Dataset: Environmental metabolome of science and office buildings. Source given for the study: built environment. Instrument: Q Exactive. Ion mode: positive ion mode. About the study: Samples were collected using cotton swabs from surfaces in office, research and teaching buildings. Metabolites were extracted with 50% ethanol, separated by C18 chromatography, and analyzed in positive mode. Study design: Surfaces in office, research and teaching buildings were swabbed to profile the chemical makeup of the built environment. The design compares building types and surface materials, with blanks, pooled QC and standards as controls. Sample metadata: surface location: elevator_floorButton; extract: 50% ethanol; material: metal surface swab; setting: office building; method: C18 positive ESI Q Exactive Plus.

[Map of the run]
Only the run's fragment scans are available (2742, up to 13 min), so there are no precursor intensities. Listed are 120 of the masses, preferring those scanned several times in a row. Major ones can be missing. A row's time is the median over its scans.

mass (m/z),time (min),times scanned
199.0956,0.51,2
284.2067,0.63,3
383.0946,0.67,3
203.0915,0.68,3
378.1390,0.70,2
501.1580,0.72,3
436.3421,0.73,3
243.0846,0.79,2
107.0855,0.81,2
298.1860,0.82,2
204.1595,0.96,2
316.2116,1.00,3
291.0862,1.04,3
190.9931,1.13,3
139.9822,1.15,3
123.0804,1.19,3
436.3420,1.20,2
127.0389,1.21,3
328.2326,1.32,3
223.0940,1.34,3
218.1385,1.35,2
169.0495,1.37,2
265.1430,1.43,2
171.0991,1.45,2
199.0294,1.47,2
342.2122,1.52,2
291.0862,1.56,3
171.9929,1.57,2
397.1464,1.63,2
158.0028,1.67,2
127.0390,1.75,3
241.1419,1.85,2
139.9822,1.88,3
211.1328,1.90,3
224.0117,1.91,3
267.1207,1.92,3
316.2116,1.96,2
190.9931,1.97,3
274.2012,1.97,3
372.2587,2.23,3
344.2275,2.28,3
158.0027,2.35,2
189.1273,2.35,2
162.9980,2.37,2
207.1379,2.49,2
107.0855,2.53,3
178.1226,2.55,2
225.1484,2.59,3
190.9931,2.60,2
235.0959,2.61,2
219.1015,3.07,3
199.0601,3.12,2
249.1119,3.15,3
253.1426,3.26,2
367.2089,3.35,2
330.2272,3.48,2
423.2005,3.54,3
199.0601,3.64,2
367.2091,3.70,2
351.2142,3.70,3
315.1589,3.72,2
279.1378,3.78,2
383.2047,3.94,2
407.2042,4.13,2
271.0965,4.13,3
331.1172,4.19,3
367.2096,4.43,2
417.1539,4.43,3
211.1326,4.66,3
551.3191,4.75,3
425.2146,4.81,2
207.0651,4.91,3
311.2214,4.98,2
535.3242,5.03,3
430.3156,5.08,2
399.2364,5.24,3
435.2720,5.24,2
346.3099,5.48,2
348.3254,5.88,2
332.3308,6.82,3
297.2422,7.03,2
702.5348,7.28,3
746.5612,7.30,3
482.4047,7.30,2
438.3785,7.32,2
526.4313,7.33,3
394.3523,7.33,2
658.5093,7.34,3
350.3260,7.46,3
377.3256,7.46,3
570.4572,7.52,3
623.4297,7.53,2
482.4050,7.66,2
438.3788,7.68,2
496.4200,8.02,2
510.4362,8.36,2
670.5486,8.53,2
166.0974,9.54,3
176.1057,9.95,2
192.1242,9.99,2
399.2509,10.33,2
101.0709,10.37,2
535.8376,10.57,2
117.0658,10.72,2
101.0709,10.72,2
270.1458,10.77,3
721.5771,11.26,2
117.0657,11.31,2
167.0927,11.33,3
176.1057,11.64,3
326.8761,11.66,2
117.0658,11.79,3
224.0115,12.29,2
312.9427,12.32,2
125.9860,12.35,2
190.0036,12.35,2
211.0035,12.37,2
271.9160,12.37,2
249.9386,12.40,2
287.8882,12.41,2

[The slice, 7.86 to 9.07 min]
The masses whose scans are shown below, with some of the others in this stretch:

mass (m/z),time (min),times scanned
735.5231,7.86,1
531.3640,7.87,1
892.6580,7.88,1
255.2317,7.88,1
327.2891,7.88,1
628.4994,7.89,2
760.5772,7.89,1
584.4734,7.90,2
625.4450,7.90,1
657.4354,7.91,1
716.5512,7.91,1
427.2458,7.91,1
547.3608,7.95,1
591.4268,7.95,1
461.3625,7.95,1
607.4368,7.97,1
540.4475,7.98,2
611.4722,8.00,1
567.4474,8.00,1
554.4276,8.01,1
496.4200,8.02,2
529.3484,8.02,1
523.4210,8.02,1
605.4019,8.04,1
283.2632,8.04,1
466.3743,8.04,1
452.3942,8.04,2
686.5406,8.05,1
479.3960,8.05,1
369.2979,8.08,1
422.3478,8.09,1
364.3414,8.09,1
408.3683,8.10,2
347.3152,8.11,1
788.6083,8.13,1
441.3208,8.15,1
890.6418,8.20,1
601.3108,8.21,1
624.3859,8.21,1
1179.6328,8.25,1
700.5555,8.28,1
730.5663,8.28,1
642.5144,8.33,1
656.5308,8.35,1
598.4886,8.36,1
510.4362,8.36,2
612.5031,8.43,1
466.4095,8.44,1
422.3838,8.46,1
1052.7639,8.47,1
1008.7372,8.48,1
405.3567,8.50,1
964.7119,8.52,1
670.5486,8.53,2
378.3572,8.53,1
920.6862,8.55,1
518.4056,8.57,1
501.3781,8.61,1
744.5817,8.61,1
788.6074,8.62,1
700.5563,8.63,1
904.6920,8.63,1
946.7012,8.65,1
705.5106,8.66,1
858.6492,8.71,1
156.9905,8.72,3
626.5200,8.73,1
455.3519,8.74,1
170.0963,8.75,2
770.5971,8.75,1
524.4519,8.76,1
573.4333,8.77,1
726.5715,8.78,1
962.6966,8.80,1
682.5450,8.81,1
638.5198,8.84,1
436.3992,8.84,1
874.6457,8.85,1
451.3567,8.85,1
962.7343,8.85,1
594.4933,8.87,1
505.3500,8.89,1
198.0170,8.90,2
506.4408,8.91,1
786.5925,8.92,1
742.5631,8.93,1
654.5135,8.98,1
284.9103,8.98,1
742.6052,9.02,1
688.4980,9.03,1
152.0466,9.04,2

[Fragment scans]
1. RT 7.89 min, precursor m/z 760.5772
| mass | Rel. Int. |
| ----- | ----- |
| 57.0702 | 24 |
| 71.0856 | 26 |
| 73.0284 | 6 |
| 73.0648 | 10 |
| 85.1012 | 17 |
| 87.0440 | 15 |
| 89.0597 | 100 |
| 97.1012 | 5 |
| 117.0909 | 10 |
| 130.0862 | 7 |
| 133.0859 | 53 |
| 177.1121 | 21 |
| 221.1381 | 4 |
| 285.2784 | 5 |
[M+NH4]+ of C38H78O13; a weak lead is CCCCCCCCCCCCCCOCCOCCOCCOCCOCCOCCOCCOCCOCCOCCOCCOCCO or something close to it. Confidence 0.53. Class: Organooxygen compounds.
Peak assignments:
57.0702: C4H9+
71.0856: C5H11+
73.0284: C3H5O2+
73.0648: C4H9O+
85.1012: C6H13+
87.0440: C4H7O2+
89.0597: C4H9O2+
97.1012: C7H13+
117.0909: C6H13O2+
133.0859: C6H13O3+
177.1121: C8H17O4+
221.1381: C10H21O5+
285.2784: C18H37O2+

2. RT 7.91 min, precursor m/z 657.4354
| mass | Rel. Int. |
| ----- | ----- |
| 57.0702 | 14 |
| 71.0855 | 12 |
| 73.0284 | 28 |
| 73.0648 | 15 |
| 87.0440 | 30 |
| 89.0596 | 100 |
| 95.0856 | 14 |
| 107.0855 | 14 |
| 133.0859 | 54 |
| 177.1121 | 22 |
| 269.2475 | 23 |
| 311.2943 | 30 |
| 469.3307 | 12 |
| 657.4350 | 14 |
Ion formula probably C39H61O8+. The call may need more than this one scan. Confidence 0.52.
Peak assignments:
57.0702: C4H9+
71.0855: C5H11+
73.0284: C3H5O2+
73.0648: C4H9O+
87.0440: C4H7O2+
95.0856: C7H11+
107.0855: C8H11+
269.2475: C17H33O2+
311.2943: C20H39O2+
469.3307: C30H45O4+
657.4350: C39H61O8+ precursor
Ranked candidates for C39H60O8 [M+H]+:
CC(C)(C)c1cc(CCC(=O)OCC(CO)(CO)COC(=O)CCc2cc(C(C)(C)C)c(O)c(C(C)(C)C)c2)cc(C(C)(C)C)c1O, p=0.26
something else, p=0.74

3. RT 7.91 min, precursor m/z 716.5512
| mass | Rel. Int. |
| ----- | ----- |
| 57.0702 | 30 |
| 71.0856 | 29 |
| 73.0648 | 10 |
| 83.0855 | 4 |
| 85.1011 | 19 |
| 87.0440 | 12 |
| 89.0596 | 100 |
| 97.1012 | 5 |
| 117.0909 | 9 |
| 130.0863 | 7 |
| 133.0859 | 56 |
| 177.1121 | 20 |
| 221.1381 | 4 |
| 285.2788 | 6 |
[M+NH4]+ of C36H74O12; a weak lead is CCCCCCCCCCCCCCOCCOCCOCCOCCOCCOCCOCCOCCOCCOCCOCCO or something close to it. Confidence 0.55.
Peak assignments:
57.0702: C4H9+
71.0856: C5H11+
73.0648: C4H9O+
83.0855: C6H11+
85.1011: C6H13+
87.0440: C4H7O2+
89.0596: C4H9O2+
97.1012: C7H13+
117.0909: C6H13O2+
133.0859: C6H13O3+
177.1121: C8H17O4+
221.1381: C10H21O5+
285.2788: C18H37O2+

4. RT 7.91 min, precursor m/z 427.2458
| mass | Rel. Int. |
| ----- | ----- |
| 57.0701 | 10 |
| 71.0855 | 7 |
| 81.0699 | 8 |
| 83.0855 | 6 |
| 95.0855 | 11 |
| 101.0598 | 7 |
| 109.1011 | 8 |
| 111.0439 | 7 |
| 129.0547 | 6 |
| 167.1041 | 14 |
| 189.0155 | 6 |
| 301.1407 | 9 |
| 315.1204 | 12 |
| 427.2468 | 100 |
Likely formula C24H36O5 ([M+Na]+, ion C24H36NaO5+). This scan alone may not settle the call. Confidence 0.88.
Peak assignments:
57.0701: C4H9+
71.0855: C5H11+
81.0699: C6H9+
83.0855: C6H11+
95.0855: C7H11+
101.0598: C5H9O2+
109.1011: C8H13+
111.0439: C6H7O2+
129.0547: C6H9O3+
167.1041: C8H16NaO2+
189.0155: C8H6NaO4+
301.1407: C16H22NaO4+
315.1204: C16H20NaO5+
427.2468: C24H36NaO5+ precursor
Ranked candidates for C24H36O5 [M+Na]+:
CCCCC(CC)COC(=O)c1ccccc1C(=O)OCC(CC)CCC(C)=O (in silico), p=0.07
2-O-octanoyl 1-O-octyl benzene-1,2-dicarboxylate, CCCCCCCCOC(=O)c1ccccc1C(=O)OC(=O)CCCCCCC, p=0.04
something else, p=0.89

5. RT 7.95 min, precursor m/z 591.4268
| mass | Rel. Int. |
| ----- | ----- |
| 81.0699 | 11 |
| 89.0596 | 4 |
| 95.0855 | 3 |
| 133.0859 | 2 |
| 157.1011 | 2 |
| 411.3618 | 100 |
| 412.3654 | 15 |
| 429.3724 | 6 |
Likely formula C35H58O7 ([M+H]+, ion C35H59O7+). Confidence 0.86. Class: Steroids and steroid derivatives.
Peak assignments:
81.0699: C6H9+
411.3618: C29H47O+
429.3724: C29H49O2+
Ranked candidates for C35H58O7 [M+H]+:
CCC(CCC(C)C1CCC2C3C(=O)C=C4CC(OC5OC(CO)C(O)C(O)C5O)CCC4(C)C3CCC12C)C(C)C, p=0.49
something else, p=0.51

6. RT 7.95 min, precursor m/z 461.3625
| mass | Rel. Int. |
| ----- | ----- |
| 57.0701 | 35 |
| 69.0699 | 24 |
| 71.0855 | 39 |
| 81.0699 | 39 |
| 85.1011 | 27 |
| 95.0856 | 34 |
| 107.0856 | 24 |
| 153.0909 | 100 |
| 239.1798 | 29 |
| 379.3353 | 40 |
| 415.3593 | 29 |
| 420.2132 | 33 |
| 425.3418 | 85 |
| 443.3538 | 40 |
Likely formula C29H48O4 ([M+H]+, ion C29H49O4+). Confidence 0.88. Class: Steroids and steroid derivatives.
Peak assignments:
57.0701: C4H9+
69.0699: C5H9+
71.0855: C5H11+
81.0699: C6H9+
85.1011: C6H13+
95.0856: C7H11+
107.0856: C8H11+
153.0909: C9H13O2+
239.1798: C18H23+
379.3353: C28H43+
425.3418: C29H45O2+ (2 H2O lost)

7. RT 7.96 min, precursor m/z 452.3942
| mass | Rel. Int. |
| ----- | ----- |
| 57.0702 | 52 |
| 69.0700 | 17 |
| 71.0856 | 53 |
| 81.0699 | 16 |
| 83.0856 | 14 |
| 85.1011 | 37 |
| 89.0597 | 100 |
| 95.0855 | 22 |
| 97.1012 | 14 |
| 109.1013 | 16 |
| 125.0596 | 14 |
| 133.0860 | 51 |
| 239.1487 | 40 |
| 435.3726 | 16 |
[M+NH4]+ of C24H50O6; a weak lead is CCCCCCCCCCCCCCOCCOCCOCCOCCOCCO or something close to it. Confidence 0.50. Class: Organooxygen compounds.
Peak assignments:
57.0702: C4H9+
69.0700: C5H9+
71.0856: C5H11+
81.0699: C6H9+
83.0856: C6H11+
85.1011: C6H13+
95.0855: C7H11+
97.1012: C7H13+
109.1013: C8H13+
125.0596: C7H9O2+
239.1487: C10H23O6+

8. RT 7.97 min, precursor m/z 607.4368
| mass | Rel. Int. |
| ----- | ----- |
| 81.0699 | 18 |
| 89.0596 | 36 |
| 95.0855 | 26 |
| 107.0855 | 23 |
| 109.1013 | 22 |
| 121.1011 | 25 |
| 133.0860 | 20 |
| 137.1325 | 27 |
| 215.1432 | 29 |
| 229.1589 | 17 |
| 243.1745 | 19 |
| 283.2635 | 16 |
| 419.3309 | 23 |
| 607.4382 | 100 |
Small ions: 137.1325 C10H17+, 133.0860 C6H13O3+, 121.1011 C9H13+, 109.1013 C8H13+, 107.0855 C8H11+, 95.0855 C7H11+, 89.0596 C4H9O2+, 81.0699 C6H9+. Commonly read as 133.0860 (polyethylene glycol unit), 89.0596 (polyethylene glycol unit), though other structures fit.

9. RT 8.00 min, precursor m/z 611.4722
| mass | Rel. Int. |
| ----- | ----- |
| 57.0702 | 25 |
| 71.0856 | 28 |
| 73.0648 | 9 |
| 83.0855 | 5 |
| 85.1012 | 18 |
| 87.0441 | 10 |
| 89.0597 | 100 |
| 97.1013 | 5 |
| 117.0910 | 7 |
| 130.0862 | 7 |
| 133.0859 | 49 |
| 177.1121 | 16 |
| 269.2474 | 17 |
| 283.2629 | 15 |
[M+H]+ of C32H66O10; a weak lead is CCCCCCCCCCCCCCOCCOCCOCCOCCOCCOCCOCCOCCOCCO or something close to it. Confidence 0.54. Class: Organooxygen compounds.
Peak assignments:
57.0702: C4H9+
71.0856: C5H11+
73.0648: C4H9O+
83.0855: C6H11+
85.1012: C6H13+
87.0441: C4H7O2+
89.0597: C4H9O2+
97.1013: C7H13+
117.0910: C6H13O2+
133.0859: C6H13O3+
177.1121: C8H17O4+
269.2474: C17H33O2+
283.2629: C18H35O2+

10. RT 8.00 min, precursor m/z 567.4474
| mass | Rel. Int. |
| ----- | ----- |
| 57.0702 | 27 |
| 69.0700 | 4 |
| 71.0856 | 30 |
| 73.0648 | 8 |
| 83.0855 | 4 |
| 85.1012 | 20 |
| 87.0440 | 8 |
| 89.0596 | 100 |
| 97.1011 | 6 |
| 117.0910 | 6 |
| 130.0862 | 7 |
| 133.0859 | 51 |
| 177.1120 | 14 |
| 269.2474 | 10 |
[M+H]+ of C30H62O9; a weak lead is CCCCCCCCCCCCCCOCCOCCOCCOCCOCCOCCOCCOCCO or something close to it. Confidence 0.51. Class: Organooxygen compounds.
Peak assignments:
57.0702: C4H9+
71.0856: C5H11+
73.0648: C4H9O+
83.0855: C6H11+
85.1012: C6H13+
87.0440: C4H7O2+
89.0596: C4H9O2+
97.1011: C7H13+
117.0910: C6H13O2+
133.0859: C6H13O3+
177.1120: C8H17O4+
269.2474: C17H33O2+

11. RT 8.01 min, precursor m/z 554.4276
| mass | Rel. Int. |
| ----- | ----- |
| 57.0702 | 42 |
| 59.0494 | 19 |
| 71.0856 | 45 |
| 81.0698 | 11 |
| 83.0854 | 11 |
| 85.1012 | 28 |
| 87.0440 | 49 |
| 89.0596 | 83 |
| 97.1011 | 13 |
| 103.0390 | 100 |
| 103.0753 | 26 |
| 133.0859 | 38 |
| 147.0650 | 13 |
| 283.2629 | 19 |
[M+NH4]+ of C28H56O9; probably CCCCCCCCCCCCCCOCCOCCOCCOCCOCCOCCOCC(=O)O or a near isomer. Confidence 0.71.
Peak assignments:
57.0702: C4H9+
59.0494: C3H7O+
71.0856: C5H11+
81.0698: C6H9+
83.0854: C6H11+
85.1012: C6H13+
87.0440: C4H7O2+
89.0596: C4H9O2+
97.1011: C7H13+
103.0390: C4H7O3+
103.0753: C5H11O2+
133.0859: C6H13O3+
147.0650: C6H11O4+
283.2629: C18H35O2+

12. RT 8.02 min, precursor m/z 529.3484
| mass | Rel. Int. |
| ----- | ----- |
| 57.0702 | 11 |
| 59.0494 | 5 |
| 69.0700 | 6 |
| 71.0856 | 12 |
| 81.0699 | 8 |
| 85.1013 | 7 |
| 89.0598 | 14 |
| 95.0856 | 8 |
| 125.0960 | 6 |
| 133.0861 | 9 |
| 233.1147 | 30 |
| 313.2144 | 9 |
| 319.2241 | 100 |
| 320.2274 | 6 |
Likely formula C30H50O6 ([M+Na]+, ion C30H50NaO6+). Confidence 0.79.
Peak assignments:
57.0702: C4H9+
59.0494: C3H7O+
69.0700: C5H9+
71.0856: C5H11+
81.0699: C6H9+
85.1013: C6H13+
95.0856: C7H11+
125.0960: C8H13O+
233.1147: C12H18NaO3+
313.2144: C19H30NaO2+
319.2241: C18H32NaO3+

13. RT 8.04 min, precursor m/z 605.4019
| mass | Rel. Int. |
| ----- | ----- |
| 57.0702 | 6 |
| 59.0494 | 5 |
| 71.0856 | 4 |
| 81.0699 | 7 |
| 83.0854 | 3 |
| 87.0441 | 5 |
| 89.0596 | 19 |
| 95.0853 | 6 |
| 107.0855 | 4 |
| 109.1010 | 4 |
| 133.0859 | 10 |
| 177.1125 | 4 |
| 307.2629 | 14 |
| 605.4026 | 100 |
Appears at about the same time as scan 10, and together they fit one molecule, C30H62O9, as [M+H]+ there and [M+K]+ here. So this ion is probably C30H62KO9+.
Peak assignments:
57.0702: C4H9+
59.0494: C3H7O+
71.0856: C5H11+
81.0699: C6H9+
83.0854: C6H11+
87.0441: C4H7O2+
89.0596: C4H9O2+
95.0853: C7H11+
107.0855: C8H11+
109.1010: C8H13+
133.0859: C6H13O3+
177.1125: C8H17O4+
307.2629: C20H35O2+
605.4026: C30H62KO9+ precursor

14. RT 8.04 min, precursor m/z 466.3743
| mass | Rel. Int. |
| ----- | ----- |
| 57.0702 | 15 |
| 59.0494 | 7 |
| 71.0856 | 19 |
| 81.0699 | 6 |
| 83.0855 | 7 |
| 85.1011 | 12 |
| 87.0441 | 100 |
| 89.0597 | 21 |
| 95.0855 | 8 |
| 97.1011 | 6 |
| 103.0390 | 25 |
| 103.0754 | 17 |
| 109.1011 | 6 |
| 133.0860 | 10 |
Ion formula probably C24H52NO7+. Confidence 0.64.
Peak assignments:
57.0702: C4H9+
59.0494: C3H7O+
71.0856: C5H11+
81.0699: C6H9+
83.0855: C6H11+
85.1011: C6H13+
87.0441: C4H7O2+
95.0855: C7H11+
97.1011: C7H13+
103.0390: C4H7O3+
103.0754: C5H11O2+
109.1011: C8H13+
Ranked candidates for C24H48O7 [M+NH4]+:
CCCCCCCCCCCCCCOCCOCCOCCOCCOCC(=O)O, p=0.26
CCCCCCCCCCCCOCCOCCOCCOCCOCCOC(C)=O, p=0.05
something else, p=0.69

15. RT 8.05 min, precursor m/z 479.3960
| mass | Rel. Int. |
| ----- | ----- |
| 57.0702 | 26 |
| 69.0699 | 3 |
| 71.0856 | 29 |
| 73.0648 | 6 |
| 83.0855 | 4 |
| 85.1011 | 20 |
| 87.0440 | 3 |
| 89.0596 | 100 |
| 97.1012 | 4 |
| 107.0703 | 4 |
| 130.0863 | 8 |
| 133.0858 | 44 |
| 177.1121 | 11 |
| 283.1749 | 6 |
[M+H]+ of C26H54O7; a weak lead is 3,6,9,12,15,18-Hexaoxadotriacontan-1-ol, CCCCCCCCCCCCCCOCCOCCOCCOCCOCCOCCO or something close to it. Confidence 0.66.
Peak assignments:
57.0702: C4H9+
71.0856: C5H11+
73.0648: C4H9O+
85.1011: C6H13+
283.1749: C12H27O7+

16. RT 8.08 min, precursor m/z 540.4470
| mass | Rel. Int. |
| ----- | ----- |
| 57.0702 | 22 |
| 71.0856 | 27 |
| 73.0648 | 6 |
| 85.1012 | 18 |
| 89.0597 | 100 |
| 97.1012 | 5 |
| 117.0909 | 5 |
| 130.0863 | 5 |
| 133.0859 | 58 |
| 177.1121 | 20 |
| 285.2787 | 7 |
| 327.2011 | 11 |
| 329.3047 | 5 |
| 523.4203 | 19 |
[M+NH4]+ of C28H58O8; a weak lead is CCCCCCCCCCCCCCOCCOCCOCCOCCOCCOCCOCCO or something close to it. Confidence 0.53.
Peak assignments:
57.0702: C4H9+
71.0856: C5H11+
73.0648: C4H9O+
85.1012: C6H13+
97.1012: C7H13+
117.0909: C6H13O2+
285.2787: C18H37O2+
327.2011: C14H31O8+
523.4203: C28H59O8+ (NH3 lost)

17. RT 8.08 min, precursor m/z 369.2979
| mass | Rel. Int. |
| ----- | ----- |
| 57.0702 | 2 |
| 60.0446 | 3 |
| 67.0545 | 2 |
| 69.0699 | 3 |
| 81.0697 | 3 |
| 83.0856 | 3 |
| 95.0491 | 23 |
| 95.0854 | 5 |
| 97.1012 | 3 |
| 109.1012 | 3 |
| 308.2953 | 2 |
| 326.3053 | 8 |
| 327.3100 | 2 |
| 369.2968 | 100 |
[M+Na]+ of C20H42O4; a weak lead is 2-[2-(2-tetradecoxyethoxy)ethoxy]ethanol, CCCCCCCCCCCCCCOCCOCCOCCO or something close to it. Confidence 0.52. Class: Organooxygen compounds. Another ion of the same compound would help confirm this.
Peak assignments:
57.0702: C4H9+
67.0545: C5H7+
69.0699: C5H9+
81.0697: C6H9+
83.0856: C6H11+
95.0491: C6H7O+
95.0854: C7H11+
97.1012: C7H13+
109.1012: C8H13+
369.2968: C20H42NaO4+ precursor

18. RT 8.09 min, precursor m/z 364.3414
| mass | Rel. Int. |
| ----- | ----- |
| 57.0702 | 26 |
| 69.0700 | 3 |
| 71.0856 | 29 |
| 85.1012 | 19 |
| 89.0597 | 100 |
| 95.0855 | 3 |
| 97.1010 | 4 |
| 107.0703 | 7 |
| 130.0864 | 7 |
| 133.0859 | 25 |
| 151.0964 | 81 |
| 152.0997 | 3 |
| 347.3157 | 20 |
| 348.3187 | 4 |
Appears at about the same time as scan 17, and the two masses fit one molecule, C20H42O4, as [M+Na]+ there and [M+NH4]+ here. [M+NH4]+ of C20H42O4; a weak lead is 2-[2-(2-tetradecoxyethoxy)ethoxy]ethanol, CCCCCCCCCCCCCCOCCOCCOCCO or something close to it. Confidence 0.63. Class: Organooxygen compounds.
Peak assignments:
57.0702: C4H9+
71.0856: C5H11+
85.1012: C6H13+
107.0703: C4H11O3+
151.0964: C6H15O4+
347.3157: C20H43O4+ (NH3 lost)

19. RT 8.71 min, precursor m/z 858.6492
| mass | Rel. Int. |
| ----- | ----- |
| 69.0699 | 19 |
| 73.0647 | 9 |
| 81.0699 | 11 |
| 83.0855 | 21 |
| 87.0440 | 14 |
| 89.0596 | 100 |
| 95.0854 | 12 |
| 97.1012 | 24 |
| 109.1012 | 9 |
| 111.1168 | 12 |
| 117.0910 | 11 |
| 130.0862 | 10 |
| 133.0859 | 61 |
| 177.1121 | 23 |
Likely formula C44H88O14 ([M+NH4]+, ion C44H92NO14+). Confidence 0.90.
Peak assignments:
69.0699: C5H9+
73.0647: C4H9O+
81.0699: C6H9+
83.0855: C6H11+
87.0440: C4H7O2+
89.0596: C4H9O2+
95.0854: C7H11+
97.1012: C7H13+
109.1012: C8H13+
111.1168: C8H15+
117.0910: C6H13O2+
133.0859: C6H13O3+
177.1121: C8H17O4+
Ranked candidates for C44H88O14 [M+NH4]+:
CCCCCCCCC=CCCCCCCCCOCCOCCOCCOCCOCCOCCOCCOCCOCCOCCOCCOCCOCCO (in silico), p=0.14
something else, p=0.86

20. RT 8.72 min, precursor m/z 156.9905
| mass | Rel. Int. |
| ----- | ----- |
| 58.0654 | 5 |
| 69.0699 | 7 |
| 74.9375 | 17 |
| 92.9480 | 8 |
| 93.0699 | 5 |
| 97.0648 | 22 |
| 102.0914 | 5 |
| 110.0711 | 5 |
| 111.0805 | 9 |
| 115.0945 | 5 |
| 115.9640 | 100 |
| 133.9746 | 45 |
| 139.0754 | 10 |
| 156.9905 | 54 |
Likely inorganic or metal-containing ion. This scan alone may not settle the call. Confidence 0.78.

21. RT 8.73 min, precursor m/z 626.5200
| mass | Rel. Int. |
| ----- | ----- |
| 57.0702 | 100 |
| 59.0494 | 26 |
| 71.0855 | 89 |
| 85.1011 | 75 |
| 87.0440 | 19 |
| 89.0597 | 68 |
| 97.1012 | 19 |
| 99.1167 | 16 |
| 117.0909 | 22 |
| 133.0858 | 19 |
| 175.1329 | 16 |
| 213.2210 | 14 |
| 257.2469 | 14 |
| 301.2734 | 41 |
[M+NH4]+ of C33H68O9; a weak lead is CCCCCCCCCCCCCCOCC(C)OCC(C)OCC(C)OCCOCCOCCOCCOCCO or something close to it. Confidence 0.51.
Peak assignments:
57.0702: C4H9+
59.0494: C3H7O+
71.0855: C5H11+
85.1011: C6H13+
87.0440: C4H7O2+
97.1012: C7H13+
99.1167: C7H15+
117.0909: C6H13O2+
175.1329: C9H19O3+
213.2210: C14H29O+
257.2469: C16H33O2+
301.2734: C18H37O3+

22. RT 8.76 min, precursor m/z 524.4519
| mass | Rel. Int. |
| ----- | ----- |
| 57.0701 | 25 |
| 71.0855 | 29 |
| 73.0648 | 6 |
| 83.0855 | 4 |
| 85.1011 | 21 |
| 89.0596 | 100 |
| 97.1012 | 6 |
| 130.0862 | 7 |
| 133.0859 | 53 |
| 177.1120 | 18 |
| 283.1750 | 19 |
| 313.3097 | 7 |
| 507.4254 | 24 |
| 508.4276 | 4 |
[M+NH4]+ of C28H58O7; a weak lead is CCCCCCCCCCCCCCCCOCCOCCOCCOCCOCCOCCO or something close to it. Confidence 0.65. Class: Organooxygen compounds.
Peak assignments:
57.0701: C4H9+
71.0855: C5H11+
73.0648: C4H9O+
85.1011: C6H13+
97.1012: C7H13+
283.1750: C12H27O7+
507.4254: C28H59O7+ (NH3 lost)

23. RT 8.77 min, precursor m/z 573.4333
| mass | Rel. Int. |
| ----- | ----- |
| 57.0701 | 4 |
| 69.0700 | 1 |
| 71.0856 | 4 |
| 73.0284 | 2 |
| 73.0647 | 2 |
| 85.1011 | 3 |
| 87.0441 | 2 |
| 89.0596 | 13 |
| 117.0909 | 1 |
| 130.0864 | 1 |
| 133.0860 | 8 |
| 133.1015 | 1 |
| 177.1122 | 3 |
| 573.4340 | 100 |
[M+Na]+ of C30H62O8; a weak lead is CCCCCCCCCCCCCCCCOCCOCCOCCOCCOCCOCCOCCO or something close to it. Another ion of the same compound would help confirm this. Confidence 0.55.
Peak assignments:
57.0701: C4H9+
69.0700: C5H9+
71.0856: C5H11+
73.0284: C3H5O2+
73.0647: C4H9O+
85.1011: C6H13+
87.0441: C4H7O2+
117.0909: C6H13O2+
133.1015: C10H13+
573.4340: C30H62NaO8+ precursor

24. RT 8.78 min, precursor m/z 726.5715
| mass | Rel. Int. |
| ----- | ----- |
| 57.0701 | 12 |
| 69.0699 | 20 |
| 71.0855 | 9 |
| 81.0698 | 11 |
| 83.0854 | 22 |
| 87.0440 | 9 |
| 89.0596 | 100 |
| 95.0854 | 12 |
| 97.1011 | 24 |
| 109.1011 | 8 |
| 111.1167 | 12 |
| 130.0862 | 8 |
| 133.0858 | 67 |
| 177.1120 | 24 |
[M+NH4]+ of C38H76O11; a weak lead is CCCCCCCCC=CCCCCCCCCOCCOCCOCCOCCOCCOCCOCCOCCOCCOCCO or something close to it. Confidence 0.63. Class: Organooxygen compounds.
Peak assignments:
57.0701: C4H9+
69.0699: C5H9+
71.0855: C5H11+
81.0698: C6H9+
83.0854: C6H11+
87.0440: C4H7O2+
95.0854: C7H11+
97.1011: C7H13+
109.1011: C8H13+
111.1167: C8H15+

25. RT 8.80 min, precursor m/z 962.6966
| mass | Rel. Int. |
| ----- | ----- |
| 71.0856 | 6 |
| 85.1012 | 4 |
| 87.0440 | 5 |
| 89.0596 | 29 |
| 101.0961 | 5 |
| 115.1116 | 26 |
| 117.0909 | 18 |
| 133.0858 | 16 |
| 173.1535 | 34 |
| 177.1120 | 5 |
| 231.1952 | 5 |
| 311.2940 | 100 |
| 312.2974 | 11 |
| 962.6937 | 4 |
Likely formula C48H96O17 ([M+NH4]+, ion C48H100NO17+). Confidence 0.88.
Peak assignments:
71.0856: C5H11+
85.1012: C6H13+
87.0440: C4H7O2+
89.0596: C4H9O2+
101.0961: C6H13O+
115.1116: C7H15O+
117.0909: C6H13O2+
133.0858: C6H13O3+
173.1535: C10H21O2+
177.1120: C8H17O4+
231.1952: C13H27O3+
311.2940: C20H39O2+
962.6937: C48H100NO17+ precursor
Ranked candidates for C48H96O17 [M+NH4]+:
CCCCCCCCCCCCCCCCCC(=O)OCCOCCOCCOCCOCCOCCOCCOCCOCCOCCOCCOCCOCCOCCOCCO (in silico), p=0.20
something else, p=0.80

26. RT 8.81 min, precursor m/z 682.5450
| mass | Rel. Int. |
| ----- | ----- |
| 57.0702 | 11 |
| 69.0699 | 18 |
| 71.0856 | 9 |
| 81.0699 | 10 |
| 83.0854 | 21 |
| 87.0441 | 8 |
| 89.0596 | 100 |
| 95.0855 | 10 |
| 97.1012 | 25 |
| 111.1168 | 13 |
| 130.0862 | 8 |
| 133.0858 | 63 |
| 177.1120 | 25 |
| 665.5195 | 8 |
[M+NH4]+ of C36H72O10; a weak lead is CCCCCCCCC=CCCCCCCCCOCCOCCOCCOCCOCCOCCOCCOCCOCCO or something close to it. Confidence 0.58.
Peak assignments:
57.0702: C4H9+
69.0699: C5H9+
71.0856: C5H11+
81.0699: C6H9+
83.0854: C6H11+
87.0441: C4H7O2+
95.0855: C7H11+
97.1012: C7H13+
111.1168: C8H15+
665.5195: C36H73O10+ (NH3 lost)

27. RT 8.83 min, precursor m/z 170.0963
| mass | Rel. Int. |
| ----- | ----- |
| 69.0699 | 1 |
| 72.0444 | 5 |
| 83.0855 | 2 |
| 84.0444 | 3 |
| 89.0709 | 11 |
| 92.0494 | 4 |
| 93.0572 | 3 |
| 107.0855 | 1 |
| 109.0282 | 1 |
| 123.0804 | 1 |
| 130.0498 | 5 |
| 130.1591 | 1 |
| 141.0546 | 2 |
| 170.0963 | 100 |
The ion is C12H12N+. May be an in-source fragment.

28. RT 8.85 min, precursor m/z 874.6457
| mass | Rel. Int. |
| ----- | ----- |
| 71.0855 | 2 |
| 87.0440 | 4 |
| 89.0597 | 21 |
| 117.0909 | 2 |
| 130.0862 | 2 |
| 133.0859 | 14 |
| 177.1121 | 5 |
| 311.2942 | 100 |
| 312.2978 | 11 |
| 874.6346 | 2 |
Likely formula C44H88O15 ([M+NH4]+, ion C44H92NO15+). Confidence 0.89.
Peak assignments:
89.0597: C4H9O2+
133.0859: C6H13O3+
177.1121: C8H17O4+
311.2942: C20H39O2+
Ranked candidates for C44H88O15 [M+NH4]+:
CCCCCCCCCCCCCCCCCC(=O)OCCOCCOCCOCCOCCOCCOCCOCCOCCOCCOCCOCCOCCO (in silico), p=0.22
something else, p=0.78

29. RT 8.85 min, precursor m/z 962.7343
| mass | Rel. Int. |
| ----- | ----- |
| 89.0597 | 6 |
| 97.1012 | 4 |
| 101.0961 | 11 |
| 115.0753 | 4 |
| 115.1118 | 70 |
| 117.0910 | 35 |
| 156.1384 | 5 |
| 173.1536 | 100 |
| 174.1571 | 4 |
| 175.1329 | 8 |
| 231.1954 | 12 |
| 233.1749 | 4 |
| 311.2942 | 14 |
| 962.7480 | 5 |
Ion formula probably C49H104NO16+. Confidence 0.50.
Peak assignments:
89.0597: C4H9O2+
97.1012: C7H13+
101.0961: C6H13O+
115.0753: C6H11O2+
115.1118: C7H15O+
117.0910: C6H13O2+
156.1384: C9H18NO+
173.1536: C10H21O2+
175.1329: C9H19O3+
231.1954: C13H27O3+
233.1749: C12H25O4+
311.2942: C20H39O2+
Ranked candidates for C49H100O16 [M+NH4]+:
CCCCOCC(C)OCC(C)OCC(C)OCC(C)OCC(C)OCC(C)OCC(C)OCC(C)OCC(C)OCC(C)OCC(C)OCC(C)OCC(C)OCC(C)OCC(C)O (in silico), p=0.13
something else, p=0.87

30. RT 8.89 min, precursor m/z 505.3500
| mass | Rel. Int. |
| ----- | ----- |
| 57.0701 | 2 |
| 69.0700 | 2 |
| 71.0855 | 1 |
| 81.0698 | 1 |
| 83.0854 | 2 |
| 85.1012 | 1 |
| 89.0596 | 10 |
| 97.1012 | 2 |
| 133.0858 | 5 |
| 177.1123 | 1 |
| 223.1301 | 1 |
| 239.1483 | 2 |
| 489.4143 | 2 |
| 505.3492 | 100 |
Ion formula probably C28H50NaO6+. Another ion of the same compound would help confirm this. Confidence 0.66.
Peak assignments:
57.0701: C4H9+
69.0700: C5H9+
71.0855: C5H11+
81.0698: C6H9+
83.0854: C6H11+
85.1012: C6H13+
97.1012: C7H13+
223.1301: C11H20NaO3+
239.1483: C10H23O6+
505.3492: C28H50NaO6+ precursor

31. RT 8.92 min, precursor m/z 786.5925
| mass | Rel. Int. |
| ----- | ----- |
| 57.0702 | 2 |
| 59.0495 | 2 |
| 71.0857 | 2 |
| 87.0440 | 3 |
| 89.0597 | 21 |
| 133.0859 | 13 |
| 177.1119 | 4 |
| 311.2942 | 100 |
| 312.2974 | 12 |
[M+NH4]+ of C40H80O13; a weak lead is CCCCCCCCCCCCCCCCCC(=O)OCCOCCOCCOCCOCCOCCOCCOCCOCCOCCOCCO or something close to it. Confidence 0.68. Class: Fatty Acyls.
Peak assignments:
89.0597: C4H9O2+
133.0859: C6H13O3+
311.2942: C20H39O2+

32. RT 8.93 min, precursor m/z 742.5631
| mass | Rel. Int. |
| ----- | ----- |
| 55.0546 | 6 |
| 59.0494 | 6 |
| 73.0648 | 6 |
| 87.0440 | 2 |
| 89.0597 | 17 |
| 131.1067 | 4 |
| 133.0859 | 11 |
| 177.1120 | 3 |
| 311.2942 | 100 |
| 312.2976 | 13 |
Small ions: 133.0859 C6H13O3+, 89.0597 C4H9O2+, 73.0648 C4H9O+, 59.0494 C3H7O+, 55.0546 C4H7+. Commonly read as 89.0597 (polyethylene glycol unit), though other structures fit.

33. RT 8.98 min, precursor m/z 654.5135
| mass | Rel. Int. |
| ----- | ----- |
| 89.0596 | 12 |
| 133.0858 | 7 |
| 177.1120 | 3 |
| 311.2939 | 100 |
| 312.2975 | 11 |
[M+NH4]+ of C34H68O10; probably CCCCCCCCCCCCCCCCCC(=O)OCCOCCOCCOCCOCCOCCOCCOCCO or a near isomer. Confidence 0.74.
Peak assignments:
311.2939: C20H39O2+

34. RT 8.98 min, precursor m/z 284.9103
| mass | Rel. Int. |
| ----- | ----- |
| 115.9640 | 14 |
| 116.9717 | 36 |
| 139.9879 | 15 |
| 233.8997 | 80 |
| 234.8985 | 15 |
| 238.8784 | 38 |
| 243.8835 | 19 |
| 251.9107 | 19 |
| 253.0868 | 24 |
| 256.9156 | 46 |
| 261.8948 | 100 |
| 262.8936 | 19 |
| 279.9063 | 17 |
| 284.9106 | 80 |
Likely inorganic or metal-containing ion. Confidence 0.80.

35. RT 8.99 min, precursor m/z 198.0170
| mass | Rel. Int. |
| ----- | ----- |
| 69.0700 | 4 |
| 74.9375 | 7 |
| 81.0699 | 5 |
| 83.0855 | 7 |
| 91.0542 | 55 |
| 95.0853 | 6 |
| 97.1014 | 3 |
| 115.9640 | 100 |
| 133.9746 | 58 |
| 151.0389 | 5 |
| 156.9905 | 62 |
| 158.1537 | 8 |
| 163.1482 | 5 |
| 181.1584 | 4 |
Unassigned.

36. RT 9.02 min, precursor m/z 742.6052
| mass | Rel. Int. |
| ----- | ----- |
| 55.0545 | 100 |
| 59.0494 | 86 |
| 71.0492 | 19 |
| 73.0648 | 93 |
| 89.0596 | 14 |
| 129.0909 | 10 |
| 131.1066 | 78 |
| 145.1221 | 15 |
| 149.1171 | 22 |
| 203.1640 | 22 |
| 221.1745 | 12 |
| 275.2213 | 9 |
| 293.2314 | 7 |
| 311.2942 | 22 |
Small ions: 149.1171 C7H17O3+, 145.1221 C8H17O2+, 131.1066 C7H15O2+, 129.0909 C7H13O2+, 89.0596 C4H9O2+, 73.0648 C4H9O+, 71.0492 C4H7O+, 59.0494 C3H7O+, 55.0545 C4H7+.

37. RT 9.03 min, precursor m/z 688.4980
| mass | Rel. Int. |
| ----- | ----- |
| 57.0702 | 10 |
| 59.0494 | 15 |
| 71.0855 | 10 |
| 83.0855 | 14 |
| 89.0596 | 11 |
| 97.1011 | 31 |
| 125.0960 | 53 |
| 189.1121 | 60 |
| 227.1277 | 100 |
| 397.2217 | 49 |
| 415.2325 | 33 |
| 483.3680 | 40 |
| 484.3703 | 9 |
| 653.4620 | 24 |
Ion formula probably C37H70NO10+.
Peak assignments:
57.0702: C4H9+
59.0494: C3H7O+
71.0855: C5H11+
83.0855: C6H11+
97.1011: C7H13+
125.0960: C8H13O+
189.1121: C9H17O4+
227.1277: C12H19O4+
415.2325: C21H35O8+
483.3680: C28H51O6+
653.4620: C37H65O9+ (H2O + NH3 lost)

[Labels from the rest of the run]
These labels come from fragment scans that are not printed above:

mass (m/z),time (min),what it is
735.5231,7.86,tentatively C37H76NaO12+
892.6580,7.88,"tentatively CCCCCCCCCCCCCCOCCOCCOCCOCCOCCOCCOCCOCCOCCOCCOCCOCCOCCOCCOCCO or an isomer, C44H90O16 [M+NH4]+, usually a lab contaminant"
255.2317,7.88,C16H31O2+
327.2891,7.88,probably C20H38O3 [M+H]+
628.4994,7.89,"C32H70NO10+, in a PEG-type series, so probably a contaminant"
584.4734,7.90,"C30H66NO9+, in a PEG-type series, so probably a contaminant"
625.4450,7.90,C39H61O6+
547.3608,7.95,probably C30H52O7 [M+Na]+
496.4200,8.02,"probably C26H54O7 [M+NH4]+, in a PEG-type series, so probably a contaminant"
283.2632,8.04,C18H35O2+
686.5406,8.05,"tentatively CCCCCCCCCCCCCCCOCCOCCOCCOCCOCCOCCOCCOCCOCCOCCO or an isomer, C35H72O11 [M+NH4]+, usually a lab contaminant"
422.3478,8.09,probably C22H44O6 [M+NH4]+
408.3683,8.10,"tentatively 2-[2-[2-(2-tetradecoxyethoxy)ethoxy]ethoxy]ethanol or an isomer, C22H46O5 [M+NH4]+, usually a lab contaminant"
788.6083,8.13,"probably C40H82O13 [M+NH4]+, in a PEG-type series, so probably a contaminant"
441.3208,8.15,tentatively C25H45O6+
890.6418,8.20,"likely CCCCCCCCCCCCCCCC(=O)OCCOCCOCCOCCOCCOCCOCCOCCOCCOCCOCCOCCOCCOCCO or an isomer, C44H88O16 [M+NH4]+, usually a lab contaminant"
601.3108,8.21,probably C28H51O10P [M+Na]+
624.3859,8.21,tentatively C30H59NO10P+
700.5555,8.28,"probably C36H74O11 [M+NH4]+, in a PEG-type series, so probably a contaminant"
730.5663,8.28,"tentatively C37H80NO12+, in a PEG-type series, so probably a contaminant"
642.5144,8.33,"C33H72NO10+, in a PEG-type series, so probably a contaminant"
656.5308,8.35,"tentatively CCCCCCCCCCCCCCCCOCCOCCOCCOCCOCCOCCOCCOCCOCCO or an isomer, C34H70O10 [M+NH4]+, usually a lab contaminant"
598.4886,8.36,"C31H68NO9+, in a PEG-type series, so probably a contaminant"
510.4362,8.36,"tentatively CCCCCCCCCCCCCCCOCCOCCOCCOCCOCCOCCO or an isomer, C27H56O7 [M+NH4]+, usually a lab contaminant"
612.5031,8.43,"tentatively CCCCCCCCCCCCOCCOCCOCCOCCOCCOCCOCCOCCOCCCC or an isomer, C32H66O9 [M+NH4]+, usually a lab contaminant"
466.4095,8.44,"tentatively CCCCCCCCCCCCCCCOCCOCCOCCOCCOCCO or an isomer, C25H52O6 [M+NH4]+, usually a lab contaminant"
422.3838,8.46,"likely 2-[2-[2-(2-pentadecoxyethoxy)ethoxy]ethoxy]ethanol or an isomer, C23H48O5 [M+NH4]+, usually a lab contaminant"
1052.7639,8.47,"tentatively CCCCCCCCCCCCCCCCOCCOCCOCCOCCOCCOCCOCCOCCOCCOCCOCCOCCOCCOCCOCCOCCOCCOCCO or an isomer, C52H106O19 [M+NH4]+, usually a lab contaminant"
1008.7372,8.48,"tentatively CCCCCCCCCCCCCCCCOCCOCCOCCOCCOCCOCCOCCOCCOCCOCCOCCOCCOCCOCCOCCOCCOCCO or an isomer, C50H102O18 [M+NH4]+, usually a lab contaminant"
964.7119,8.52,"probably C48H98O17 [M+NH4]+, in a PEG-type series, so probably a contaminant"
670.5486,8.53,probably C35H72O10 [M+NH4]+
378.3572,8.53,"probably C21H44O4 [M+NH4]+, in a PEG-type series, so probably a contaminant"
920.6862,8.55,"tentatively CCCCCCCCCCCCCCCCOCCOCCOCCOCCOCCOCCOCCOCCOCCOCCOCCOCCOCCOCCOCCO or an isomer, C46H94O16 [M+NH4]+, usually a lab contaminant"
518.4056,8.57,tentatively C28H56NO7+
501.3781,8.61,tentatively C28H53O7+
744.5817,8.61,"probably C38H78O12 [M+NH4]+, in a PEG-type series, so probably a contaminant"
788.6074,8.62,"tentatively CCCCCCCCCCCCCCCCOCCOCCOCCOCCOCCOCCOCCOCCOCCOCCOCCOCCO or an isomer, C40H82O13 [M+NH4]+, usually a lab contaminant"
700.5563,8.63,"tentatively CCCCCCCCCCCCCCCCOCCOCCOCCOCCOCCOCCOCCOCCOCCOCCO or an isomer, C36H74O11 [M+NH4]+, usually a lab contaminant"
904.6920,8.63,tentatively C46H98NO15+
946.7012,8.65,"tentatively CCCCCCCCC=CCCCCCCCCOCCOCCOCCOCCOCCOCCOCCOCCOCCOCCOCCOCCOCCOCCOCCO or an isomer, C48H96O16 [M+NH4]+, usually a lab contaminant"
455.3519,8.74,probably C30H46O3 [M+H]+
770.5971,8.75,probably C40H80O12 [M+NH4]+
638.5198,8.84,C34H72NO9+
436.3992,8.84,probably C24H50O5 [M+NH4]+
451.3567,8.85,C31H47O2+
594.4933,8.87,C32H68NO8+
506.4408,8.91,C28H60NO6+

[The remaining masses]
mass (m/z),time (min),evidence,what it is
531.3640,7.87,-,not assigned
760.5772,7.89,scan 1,"tentatively CCCCCCCCCCCCCCOCCOCCOCCOCCOCCOCCOCCOCCOCCOCCOCCOCCO or an isomer, C38H78O13 [M+NH4]+, usually a lab contaminant"
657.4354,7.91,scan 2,tentatively C39H61O8+
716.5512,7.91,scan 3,"tentatively CCCCCCCCCCCCCCOCCOCCOCCOCCOCCOCCOCCOCCOCCOCCOCCO or an isomer, C36H74O12 [M+NH4]+, usually a lab contaminant"
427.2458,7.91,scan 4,probably C24H36O5 [M+Na]+
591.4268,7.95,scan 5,probably C35H58O7 [M+H]+
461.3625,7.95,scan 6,probably C29H48O4 [M+H]+
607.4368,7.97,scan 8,not assigned
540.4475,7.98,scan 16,"tentatively CCCCCCCCCCCCCCOCCOCCOCCOCCOCCOCCOCCO or an isomer, C28H58O8 [M+NH4]+, usually a lab contaminant"
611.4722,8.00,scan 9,"tentatively CCCCCCCCCCCCCCOCCOCCOCCOCCOCCOCCOCCOCCOCCO or an isomer, C32H66O10 [M+H]+, usually a lab contaminant"
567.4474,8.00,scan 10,"tentatively CCCCCCCCCCCCCCOCCOCCOCCOCCOCCOCCOCCOCCO or an isomer, C30H62O9 [M+H]+, usually a lab contaminant"
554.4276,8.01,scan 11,"likely CCCCCCCCCCCCCCOCCOCCOCCOCCOCCOCCOCC(=O)O or an isomer, C28H56O9 [M+NH4]+, usually a lab contaminant"
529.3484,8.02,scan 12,probably C30H50O6 [M+Na]+
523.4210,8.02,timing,"probably [M+H]+ of the molecule that gives 540.4475 (tentatively CCCCCCCCCCCCCCOCCOCCOCCOCCOCCOCCOCCO or an isomer), usually a lab contaminant"
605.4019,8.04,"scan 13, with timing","probably [M+K]+ of the molecule that gives 567.4474 (tentatively CCCCCCCCCCCCCCOCCOCCOCCOCCOCCOCCOCCOCCO or an isomer), usually a lab contaminant"
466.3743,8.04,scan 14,tentatively C24H52NO7+
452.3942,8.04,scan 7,"tentatively CCCCCCCCCCCCCCOCCOCCOCCOCCOCCO or an isomer, C24H50O6 [M+NH4]+, usually a lab contaminant"
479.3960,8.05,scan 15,"tentatively 3,6,9,12,15,18-Hexaoxadotriacontan-1-ol or an isomer, C26H54O7 [M+H]+, usually a lab contaminant"
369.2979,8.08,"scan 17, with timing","probably [M+Na]+ of the molecule that gives 364.3414 (tentatively 2-[2-(2-tetradecoxyethoxy)ethoxy]ethanol or an isomer), usually a lab contaminant"
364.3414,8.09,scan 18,"tentatively 2-[2-(2-tetradecoxyethoxy)ethoxy]ethanol or an isomer, C20H42O4 [M+NH4]+, usually a lab contaminant"
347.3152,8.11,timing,"probably [M+H]+ of the molecule that gives 364.3414 (tentatively 2-[2-(2-tetradecoxyethoxy)ethoxy]ethanol or an isomer), usually a lab contaminant"
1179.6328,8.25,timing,probably [2M+Na]+ of the molecule that gives 601.3108 (C28H51O10P)
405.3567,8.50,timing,"probably [M+H]+ of the molecule that gives 422.3838 (C23H48O5), usually a lab contaminant"
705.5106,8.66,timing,"probably [M+Na]+ of the molecule that gives 700.5563 (C36H74O11), usually a lab contaminant"
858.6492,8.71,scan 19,probably C44H88O14 [M+NH4]+
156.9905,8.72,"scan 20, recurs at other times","probably an inorganic or metal-containing ion (perhaps background, or a peak's tail)"
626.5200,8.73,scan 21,"tentatively CCCCCCCCCCCCCCOCC(C)OCC(C)OCC(C)OCCOCCOCCOCCOCCO or an isomer, C33H68O9 [M+NH4]+, usually a lab contaminant"
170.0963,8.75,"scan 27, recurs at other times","probably C12H12N+ (perhaps background, or a peak's tail)"
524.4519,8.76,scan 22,"tentatively CCCCCCCCCCCCCCCCOCCOCCOCCOCCOCCOCCO or an isomer, C28H58O7 [M+NH4]+, usually a lab contaminant"
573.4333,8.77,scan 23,"tentatively CCCCCCCCCCCCCCCCOCCOCCOCCOCCOCCOCCOCCO or an isomer, C30H62O8 [M+Na]+, usually a lab contaminant"
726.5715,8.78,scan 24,"tentatively CCCCCCCCC=CCCCCCCCCOCCOCCOCCOCCOCCOCCOCCOCCOCCOCCO or an isomer, C38H76O11 [M+NH4]+, usually a lab contaminant"
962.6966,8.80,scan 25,probably C48H96O17 [M+NH4]+
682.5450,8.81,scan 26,"tentatively CCCCCCCCC=CCCCCCCCCOCCOCCOCCOCCOCCOCCOCCOCCOCCO or an isomer, C36H72O10 [M+NH4]+, usually a lab contaminant"
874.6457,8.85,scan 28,probably C44H88O15 [M+NH4]+
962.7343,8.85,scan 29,tentatively C49H104NO16+
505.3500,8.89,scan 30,tentatively C28H50NaO6+
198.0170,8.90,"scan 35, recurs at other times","not assigned (perhaps background, or a peak's tail)"
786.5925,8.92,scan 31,"tentatively CCCCCCCCCCCCCCCCCC(=O)OCCOCCOCCOCCOCCOCCOCCOCCOCCOCCOCCO or an isomer, C40H80O13 [M+NH4]+, usually a lab contaminant"
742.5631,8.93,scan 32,not assigned
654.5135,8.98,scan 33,"likely CCCCCCCCCCCCCCCCCC(=O)OCCOCCOCCOCCOCCOCCOCCOCCO or an isomer, C34H68O10 [M+NH4]+, usually a lab contaminant"
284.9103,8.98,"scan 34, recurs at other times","probably an inorganic or metal-containing ion (perhaps background, or a peak's tail)"
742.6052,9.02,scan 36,not assigned
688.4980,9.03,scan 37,tentatively C37H70NO10+
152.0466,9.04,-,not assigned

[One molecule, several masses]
- At 7.98 min, 2 masses probably come from one molecule, tentatively CCCCCCCCCCCCCCOCCOCCOCCOCCOCCOCCOCCO or an isomer (C28H58O8), usually a lab contaminant: 540.4475 [M+NH4]+ and 523.4210 [M+H]+.
- At 8.00 min, 2 masses probably come from one molecule, tentatively CCCCCCCCCCCCCCOCCOCCOCCOCCOCCOCCOCCOCCO or an isomer (C30H62O9), usually a lab contaminant: 567.4474 [M+H]+ and 605.4019 [M+K]+.
- At 8.09 min, 3 masses probably come from one molecule, tentatively 2-[2-(2-tetradecoxyethoxy)ethoxy]ethanol or an isomer (C20H42O4), usually a lab contaminant: 364.3414 [M+NH4]+, 347.3152 [M+H]+ and 369.2979 [M+Na]+.
- At 8.21 min, 2 masses probably come from one molecule, C28H51O10P: 601.3108 [M+Na]+ and 1179.6328 [2M+Na]+.
- At 8.46 min, 2 masses probably come from one molecule, likely 2-[2-[2-(2-pentadecoxyethoxy)ethoxy]ethoxy]ethanol or an isomer (C23H48O5), usually a lab contaminant: 422.3838 [M+NH4]+ and 405.3567 [M+H]+.
- At 8.63 min, 2 masses probably come from one molecule, tentatively CCCCCCCCCCCCCCCCOCCOCCOCCOCCOCCOCCOCCOCCOCCOCCO or an isomer (C36H74O11), usually a lab contaminant: 700.5563 [M+NH4]+ and 705.5106 [M+Na]+.